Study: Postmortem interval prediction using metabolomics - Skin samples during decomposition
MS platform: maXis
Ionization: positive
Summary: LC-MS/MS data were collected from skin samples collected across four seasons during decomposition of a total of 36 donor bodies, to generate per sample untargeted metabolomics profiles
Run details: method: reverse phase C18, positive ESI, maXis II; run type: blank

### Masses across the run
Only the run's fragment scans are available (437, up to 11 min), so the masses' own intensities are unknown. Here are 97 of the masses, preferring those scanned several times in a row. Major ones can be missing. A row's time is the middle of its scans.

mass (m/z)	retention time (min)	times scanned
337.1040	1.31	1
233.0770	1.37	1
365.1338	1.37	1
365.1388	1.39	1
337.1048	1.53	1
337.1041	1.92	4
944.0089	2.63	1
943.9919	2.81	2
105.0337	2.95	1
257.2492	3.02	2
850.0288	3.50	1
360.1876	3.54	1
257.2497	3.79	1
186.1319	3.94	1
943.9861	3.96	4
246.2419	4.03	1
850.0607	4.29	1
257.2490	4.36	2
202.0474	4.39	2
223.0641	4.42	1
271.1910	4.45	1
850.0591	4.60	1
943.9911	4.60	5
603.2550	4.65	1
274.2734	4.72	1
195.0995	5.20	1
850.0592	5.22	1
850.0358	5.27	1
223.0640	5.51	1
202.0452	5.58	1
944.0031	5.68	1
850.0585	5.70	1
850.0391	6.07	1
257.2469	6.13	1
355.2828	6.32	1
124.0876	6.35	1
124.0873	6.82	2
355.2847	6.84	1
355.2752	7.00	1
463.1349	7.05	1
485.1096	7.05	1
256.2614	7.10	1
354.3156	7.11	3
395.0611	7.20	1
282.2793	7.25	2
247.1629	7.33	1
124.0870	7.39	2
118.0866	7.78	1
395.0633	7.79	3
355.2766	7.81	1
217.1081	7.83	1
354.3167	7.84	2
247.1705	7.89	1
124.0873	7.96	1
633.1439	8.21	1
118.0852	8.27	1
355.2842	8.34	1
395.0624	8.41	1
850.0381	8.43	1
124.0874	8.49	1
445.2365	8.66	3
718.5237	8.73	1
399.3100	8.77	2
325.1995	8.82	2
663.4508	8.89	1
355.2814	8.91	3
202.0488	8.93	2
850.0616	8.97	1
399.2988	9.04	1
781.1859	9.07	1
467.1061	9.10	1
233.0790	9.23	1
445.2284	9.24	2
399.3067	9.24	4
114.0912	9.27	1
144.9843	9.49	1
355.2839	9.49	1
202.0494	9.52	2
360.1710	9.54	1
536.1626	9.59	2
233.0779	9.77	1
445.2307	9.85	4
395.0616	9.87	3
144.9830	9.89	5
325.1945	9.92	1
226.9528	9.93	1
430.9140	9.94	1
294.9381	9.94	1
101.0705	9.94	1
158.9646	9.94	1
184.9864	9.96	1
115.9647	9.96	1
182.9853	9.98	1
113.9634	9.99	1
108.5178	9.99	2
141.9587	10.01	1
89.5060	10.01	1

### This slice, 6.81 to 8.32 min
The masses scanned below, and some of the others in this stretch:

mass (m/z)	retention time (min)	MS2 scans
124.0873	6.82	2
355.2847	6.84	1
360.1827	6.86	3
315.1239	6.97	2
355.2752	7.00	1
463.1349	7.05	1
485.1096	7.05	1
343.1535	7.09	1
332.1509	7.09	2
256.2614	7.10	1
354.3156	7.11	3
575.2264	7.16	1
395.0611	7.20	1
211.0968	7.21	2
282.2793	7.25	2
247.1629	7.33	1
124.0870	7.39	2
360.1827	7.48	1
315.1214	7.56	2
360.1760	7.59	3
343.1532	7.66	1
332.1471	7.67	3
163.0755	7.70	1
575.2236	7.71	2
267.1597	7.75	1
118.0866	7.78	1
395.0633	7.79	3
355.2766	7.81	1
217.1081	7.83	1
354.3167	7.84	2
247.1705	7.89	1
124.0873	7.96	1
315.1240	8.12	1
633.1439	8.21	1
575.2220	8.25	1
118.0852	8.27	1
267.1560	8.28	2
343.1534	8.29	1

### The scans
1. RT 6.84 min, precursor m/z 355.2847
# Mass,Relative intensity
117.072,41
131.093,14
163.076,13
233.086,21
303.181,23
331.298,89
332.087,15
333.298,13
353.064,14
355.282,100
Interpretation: Tentative composition C19H40NaO4+. This ion alone may not settle the call. Much of the strong signal is not assigned to this ion.

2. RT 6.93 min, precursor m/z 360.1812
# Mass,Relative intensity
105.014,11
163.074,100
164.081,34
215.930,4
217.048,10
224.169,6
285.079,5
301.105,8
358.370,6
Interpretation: [M+NH4]+ of C20H22O5; a weak lead is Di(propylene glycol) dibenzoate, CC(COCC(C)OC(=O)c1ccccc1)OC(=O)c1ccccc1 or something close to it. This scan alone may not settle the call. Estimated probability 0.60.
Ranked candidates for C20H22O5 [M+NH4]+:
- Di(propylene glycol) dibenzoate, CC(COCC(C)OC(=O)c1ccccc1)OC(=O)c1ccccc1, p=0.26
- 2-(2-benzoyloxypropoxy)propyl benzoate, CC(COC(=O)c1ccccc1)OCC(C)OC(=O)c1ccccc1, p=0.09
- 2-(1-benzoyloxypropan-2-yloxy)propyl benzoate, CC(COC(=O)c1ccccc1)OC(C)COC(=O)c1ccccc1, p=0.08
- 3-(3-benzoyloxypropoxy)propyl benzoate, O=C(OCCCOCCCOC(=O)c1ccccc1)c1ccccc1, p=0.06
- none of these, p=0.51

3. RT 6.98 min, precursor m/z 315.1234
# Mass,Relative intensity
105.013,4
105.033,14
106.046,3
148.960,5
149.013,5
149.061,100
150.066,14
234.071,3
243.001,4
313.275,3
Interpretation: Fragment formulas: 149.061 C9H9O2+, 105.033 C7H5O+. Likely Diethylene glycol dibenzoate, O=C(OCCOCCOC(=O)c1ccccc1)c1ccccc1 (C18H18O5, [M+H]+). Estimated probability 0.87.
Ranked candidates for C18H18O5 [M+H]+:
- Diethylene glycol dibenzoate, O=C(OCCOCCOC(=O)c1ccccc1)c1ccccc1, p=0.87
- none of these, p=0.13

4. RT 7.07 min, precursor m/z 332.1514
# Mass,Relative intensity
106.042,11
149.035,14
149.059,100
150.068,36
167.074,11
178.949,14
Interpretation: Likely Diethylene glycol dibenzoate, O=C(OCCOCCOC(=O)c1ccccc1)c1ccccc1 (C18H18O5, [M+NH4]+). Estimated probability 0.85. Likely class: Benzene and substituted derivatives. This scan alone may not settle the call.
Ranked candidates for C18H18O5 [M+NH4]+:
- Diethylene glycol dibenzoate, O=C(OCCOCCOC(=O)c1ccccc1)c1ccccc1, p=0.85
- none of these, p=0.15

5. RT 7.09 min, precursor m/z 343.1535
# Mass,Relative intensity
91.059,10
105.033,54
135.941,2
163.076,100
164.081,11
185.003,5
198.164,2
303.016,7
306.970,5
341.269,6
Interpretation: Likely Di(propylene glycol) dibenzoate, CC(COCC(C)OC(=O)c1ccccc1)OC(=O)c1ccccc1 (C20H22O5, [M+H]+). This scan alone may not settle the call. Estimated probability 0.74.
Ranked candidates for C20H22O5 [M+H]+:
- Di(propylene glycol) dibenzoate, CC(COCC(C)OC(=O)c1ccccc1)OC(=O)c1ccccc1, p=0.74
- 2-(2-benzoyloxypropoxy)propyl benzoate, CC(COC(=O)c1ccccc1)OCC(C)OC(=O)c1ccccc1, p=0.05
- none of these, p=0.21

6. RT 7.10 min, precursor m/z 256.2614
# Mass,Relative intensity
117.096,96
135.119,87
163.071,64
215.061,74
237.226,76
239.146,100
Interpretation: Tentative composition C16H34NO+. This scan alone may not settle the call.

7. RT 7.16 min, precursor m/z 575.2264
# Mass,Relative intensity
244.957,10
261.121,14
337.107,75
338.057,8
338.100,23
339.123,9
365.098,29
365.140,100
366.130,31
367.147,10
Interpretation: C31H36NaO9+; most likely C31H36O9 as [M+Na]+. No structure assigned. This scan alone may not settle the call. Estimated probability 0.72.

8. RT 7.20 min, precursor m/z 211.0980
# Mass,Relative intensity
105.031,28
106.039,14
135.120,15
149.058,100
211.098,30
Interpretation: Composition C11H15O4+; not identified further. This scan alone may not settle the call. Much of the strong signal is not assigned to this ion.

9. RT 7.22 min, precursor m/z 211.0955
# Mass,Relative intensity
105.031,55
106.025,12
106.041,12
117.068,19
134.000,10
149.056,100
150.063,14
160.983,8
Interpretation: Composition C11H15O4+; not identified further. This scan alone may not settle the call. Much of the strong signal is not assigned to this ion.

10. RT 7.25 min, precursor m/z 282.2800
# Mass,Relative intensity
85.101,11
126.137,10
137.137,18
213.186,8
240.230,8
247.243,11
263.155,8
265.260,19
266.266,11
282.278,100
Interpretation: Precursor loses H2O + NH3 to 247.243. Composition C18H36NO+; not identified further. This scan alone may not settle the call.

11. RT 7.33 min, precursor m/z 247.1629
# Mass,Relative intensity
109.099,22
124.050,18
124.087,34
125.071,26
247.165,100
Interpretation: Tentative composition C12H19N6+. This scan alone may not settle the call. Estimated probability 0.77.

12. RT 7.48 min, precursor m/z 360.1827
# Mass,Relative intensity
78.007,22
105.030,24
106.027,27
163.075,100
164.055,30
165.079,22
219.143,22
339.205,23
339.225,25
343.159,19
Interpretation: Precursor loses NH3 to 343.159. Tentative composition C20H26NO5+. This scan alone may not settle the call.

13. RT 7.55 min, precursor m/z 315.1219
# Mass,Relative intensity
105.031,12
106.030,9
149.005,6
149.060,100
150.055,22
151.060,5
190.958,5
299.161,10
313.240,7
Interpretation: C18H19O5+; most likely C18H18O5 as [M+H]+. No structure assigned. This scan alone may not settle the call. Estimated probability 0.75.
Ranked candidates for C18H18O5 [M+H]+:
- Diethylene glycol dibenzoate, O=C(OCCOCCOC(=O)c1ccccc1)c1ccccc1, p=0.15
- none of these, p=0.85

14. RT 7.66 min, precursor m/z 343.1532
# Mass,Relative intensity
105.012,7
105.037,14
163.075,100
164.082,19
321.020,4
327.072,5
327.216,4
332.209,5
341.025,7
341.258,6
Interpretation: [M+H]+ of C20H22O5; best candidate, uncertain: Di(propylene glycol) dibenzoate, CC(COCC(C)OC(=O)c1ccccc1)OC(=O)c1ccccc1. This scan alone may not settle the call. Estimated probability 0.59.
Ranked candidates for C20H22O5 [M+H]+:
- Di(propylene glycol) dibenzoate, CC(COCC(C)OC(=O)c1ccccc1)OC(=O)c1ccccc1, p=0.59
- 2-(2-benzoyloxypropoxy)propyl benzoate, CC(COC(=O)c1ccccc1)OCC(C)OC(=O)c1ccccc1, p=0.06
- 3-(3-benzoyloxypropoxy)propyl benzoate, O=C(OCCCOCCCOC(=O)c1ccccc1)c1ccccc1, p=0.05
- none of these, p=0.30

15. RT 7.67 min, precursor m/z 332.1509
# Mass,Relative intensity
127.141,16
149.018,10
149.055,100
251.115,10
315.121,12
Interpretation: Composition C18H22NO5+; not identified further. This scan alone may not settle the call. Much of the strong signal is not assigned to this ion.

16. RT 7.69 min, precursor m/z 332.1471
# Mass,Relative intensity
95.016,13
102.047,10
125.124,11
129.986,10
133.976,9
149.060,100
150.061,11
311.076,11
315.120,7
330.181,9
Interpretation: C18H22NO5+; most likely C18H18O5 as [M+NH4]+. No structure assigned. This scan alone may not settle the call. Estimated probability 0.71.
Ranked candidates for C18H18O5 [M+NH4]+:
- Diethylene glycol dibenzoate, O=C(OCCOCCOC(=O)c1ccccc1)c1ccccc1, p=0.32
- none of these, p=0.68

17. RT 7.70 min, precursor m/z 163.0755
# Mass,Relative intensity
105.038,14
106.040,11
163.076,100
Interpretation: C10H11O2+; most likely C10H10O2 as [M+H]+. No structure assigned.

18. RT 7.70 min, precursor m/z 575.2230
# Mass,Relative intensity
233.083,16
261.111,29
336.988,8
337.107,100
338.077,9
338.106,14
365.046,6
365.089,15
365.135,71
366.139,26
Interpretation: Peaks explained: 365.089 C17H17O9+, 233.083 C13H13O4+. C31H36NaO9+; most likely C31H36O9 as [M+Na]+. No structure assigned. Estimated probability 0.77.

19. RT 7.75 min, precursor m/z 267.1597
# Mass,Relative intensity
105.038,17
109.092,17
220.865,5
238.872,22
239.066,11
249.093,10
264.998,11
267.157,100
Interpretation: Tentative composition C15H23O4+. This scan alone may not settle the call.

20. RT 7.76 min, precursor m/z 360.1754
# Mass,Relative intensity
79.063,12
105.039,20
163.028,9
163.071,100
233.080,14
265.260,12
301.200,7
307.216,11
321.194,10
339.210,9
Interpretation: Composition C20H26NO5+; not identified further. This scan alone may not settle the call. Much of the strong signal is not assigned to this ion.

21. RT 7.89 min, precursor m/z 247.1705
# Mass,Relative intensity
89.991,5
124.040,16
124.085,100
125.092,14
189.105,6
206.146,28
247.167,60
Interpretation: Tentative composition C16H23O2+. This scan alone may not settle the call. Much of the strong signal is not assigned to this ion.

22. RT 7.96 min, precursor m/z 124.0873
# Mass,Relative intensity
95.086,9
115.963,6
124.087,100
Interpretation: Tentative composition C6H10N3+. May be an in-source fragment.

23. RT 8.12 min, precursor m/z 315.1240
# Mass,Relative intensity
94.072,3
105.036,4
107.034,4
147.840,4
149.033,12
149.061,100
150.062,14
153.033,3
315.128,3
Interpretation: Likely Diethylene glycol dibenzoate, O=C(OCCOCCOC(=O)c1ccccc1)c1ccccc1 (C18H18O5, [M+H]+). This scan alone may not settle the call. Estimated probability 0.87.
Ranked candidates for C18H18O5 [M+H]+:
- Diethylene glycol dibenzoate, O=C(OCCOCCOC(=O)c1ccccc1)c1ccccc1, p=0.87
- none of these, p=0.13

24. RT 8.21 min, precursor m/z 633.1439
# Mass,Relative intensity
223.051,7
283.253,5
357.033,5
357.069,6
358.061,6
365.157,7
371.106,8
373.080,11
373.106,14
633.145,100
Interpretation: Peaks explained: 373.106 C21H18NaO5+, 357.069 C11H17O13+. Tentative composition C27H30NaO16+. Estimated probability 0.87.

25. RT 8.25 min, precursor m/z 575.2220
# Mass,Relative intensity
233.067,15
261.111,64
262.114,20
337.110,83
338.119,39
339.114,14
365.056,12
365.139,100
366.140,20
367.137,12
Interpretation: C31H36NaO9+; most likely C31H36O9 as [M+Na]+. No structure assigned. This scan alone may not settle the call. Estimated probability 0.73.

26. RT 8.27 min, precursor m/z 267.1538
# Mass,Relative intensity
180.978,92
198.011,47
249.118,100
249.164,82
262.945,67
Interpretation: Tentative composition C13H24NaO4+. This scan alone may not settle the call.

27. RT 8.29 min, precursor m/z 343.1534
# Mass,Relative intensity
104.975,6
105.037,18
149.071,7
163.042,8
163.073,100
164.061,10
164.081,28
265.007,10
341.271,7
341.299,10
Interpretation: Composition C20H23O5+; not identified further. This scan alone may not settle the call. Much of the strong signal is not assigned to this ion.

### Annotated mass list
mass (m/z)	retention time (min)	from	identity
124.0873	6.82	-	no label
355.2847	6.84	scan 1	tentatively C19H40NaO4+ (the spectrum may be mixed)
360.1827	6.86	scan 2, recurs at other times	tentatively Di(propylene glycol) dibenzoate or an isomer, C20H22O5 [M+NH4]+, usually a lab contaminant (perhaps background, or a peak's tail)
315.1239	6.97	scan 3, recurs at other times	likely Diethylene glycol dibenzoate, C18H18O5 [M+H]+, usually a lab contaminant (perhaps background, or a peak's tail)
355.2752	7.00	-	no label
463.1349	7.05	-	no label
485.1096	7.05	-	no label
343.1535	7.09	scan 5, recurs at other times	likely Di(propylene glycol) dibenzoate, C20H22O5 [M+H]+, usually a lab contaminant (perhaps background, or a peak's tail)
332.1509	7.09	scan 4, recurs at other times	likely Diethylene glycol dibenzoate, C18H18O5 [M+NH4]+, usually a lab contaminant (perhaps background, or a peak's tail)
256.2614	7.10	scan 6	tentatively C16H34NO+
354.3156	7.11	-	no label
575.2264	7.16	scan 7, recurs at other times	probably C31H36O9 [M+Na]+ (perhaps background, or a peak's tail)
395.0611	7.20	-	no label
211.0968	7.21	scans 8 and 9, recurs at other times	probably C11H15O4+ (the spectrum may be mixed) (perhaps background, or a peak's tail)
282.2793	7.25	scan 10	probably C18H36NO+
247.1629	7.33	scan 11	tentatively C12H19N6+
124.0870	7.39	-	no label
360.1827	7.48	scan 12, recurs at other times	tentatively C20H26NO5+ (perhaps background, or a peak's tail)
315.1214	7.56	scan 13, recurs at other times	probably C18H18O5 [M+H]+ (perhaps background, or a peak's tail)
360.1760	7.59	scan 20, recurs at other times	probably C20H26NO5+ (the spectrum may be mixed) (perhaps background, or a peak's tail)
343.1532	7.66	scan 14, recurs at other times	tentatively Di(propylene glycol) dibenzoate, C20H22O5 [M+H]+, usually a lab contaminant (perhaps background, or a peak's tail)
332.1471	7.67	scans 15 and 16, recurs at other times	probably C18H18O5 [M+NH4]+ (perhaps background, or a peak's tail)
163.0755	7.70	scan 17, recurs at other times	probably C10H10O2 [M+H]+ (perhaps background, or a peak's tail)
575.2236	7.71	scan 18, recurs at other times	probably C31H36O9 [M+Na]+ (perhaps background, or a peak's tail)
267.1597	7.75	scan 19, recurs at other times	tentatively C15H23O4+ (perhaps background, or a peak's tail)
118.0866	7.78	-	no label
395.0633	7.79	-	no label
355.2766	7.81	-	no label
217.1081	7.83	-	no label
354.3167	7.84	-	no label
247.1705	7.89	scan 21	tentatively C16H23O2+ (the spectrum may be mixed)
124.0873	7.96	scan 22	tentatively C6H10N3+
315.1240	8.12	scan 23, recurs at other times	likely Diethylene glycol dibenzoate, C18H18O5 [M+H]+, usually a lab contaminant (perhaps background, or a peak's tail)
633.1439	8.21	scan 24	tentatively C27H30NaO16+
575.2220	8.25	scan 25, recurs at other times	probably C31H36O9 [M+Na]+ (perhaps background, or a peak's tail)
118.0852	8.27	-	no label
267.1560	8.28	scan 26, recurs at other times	tentatively C13H24NaO4+ (perhaps background, or a peak's tail)
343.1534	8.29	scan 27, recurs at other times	probably C20H23O5+ (the spectrum may be mixed) (perhaps background, or a peak's tail)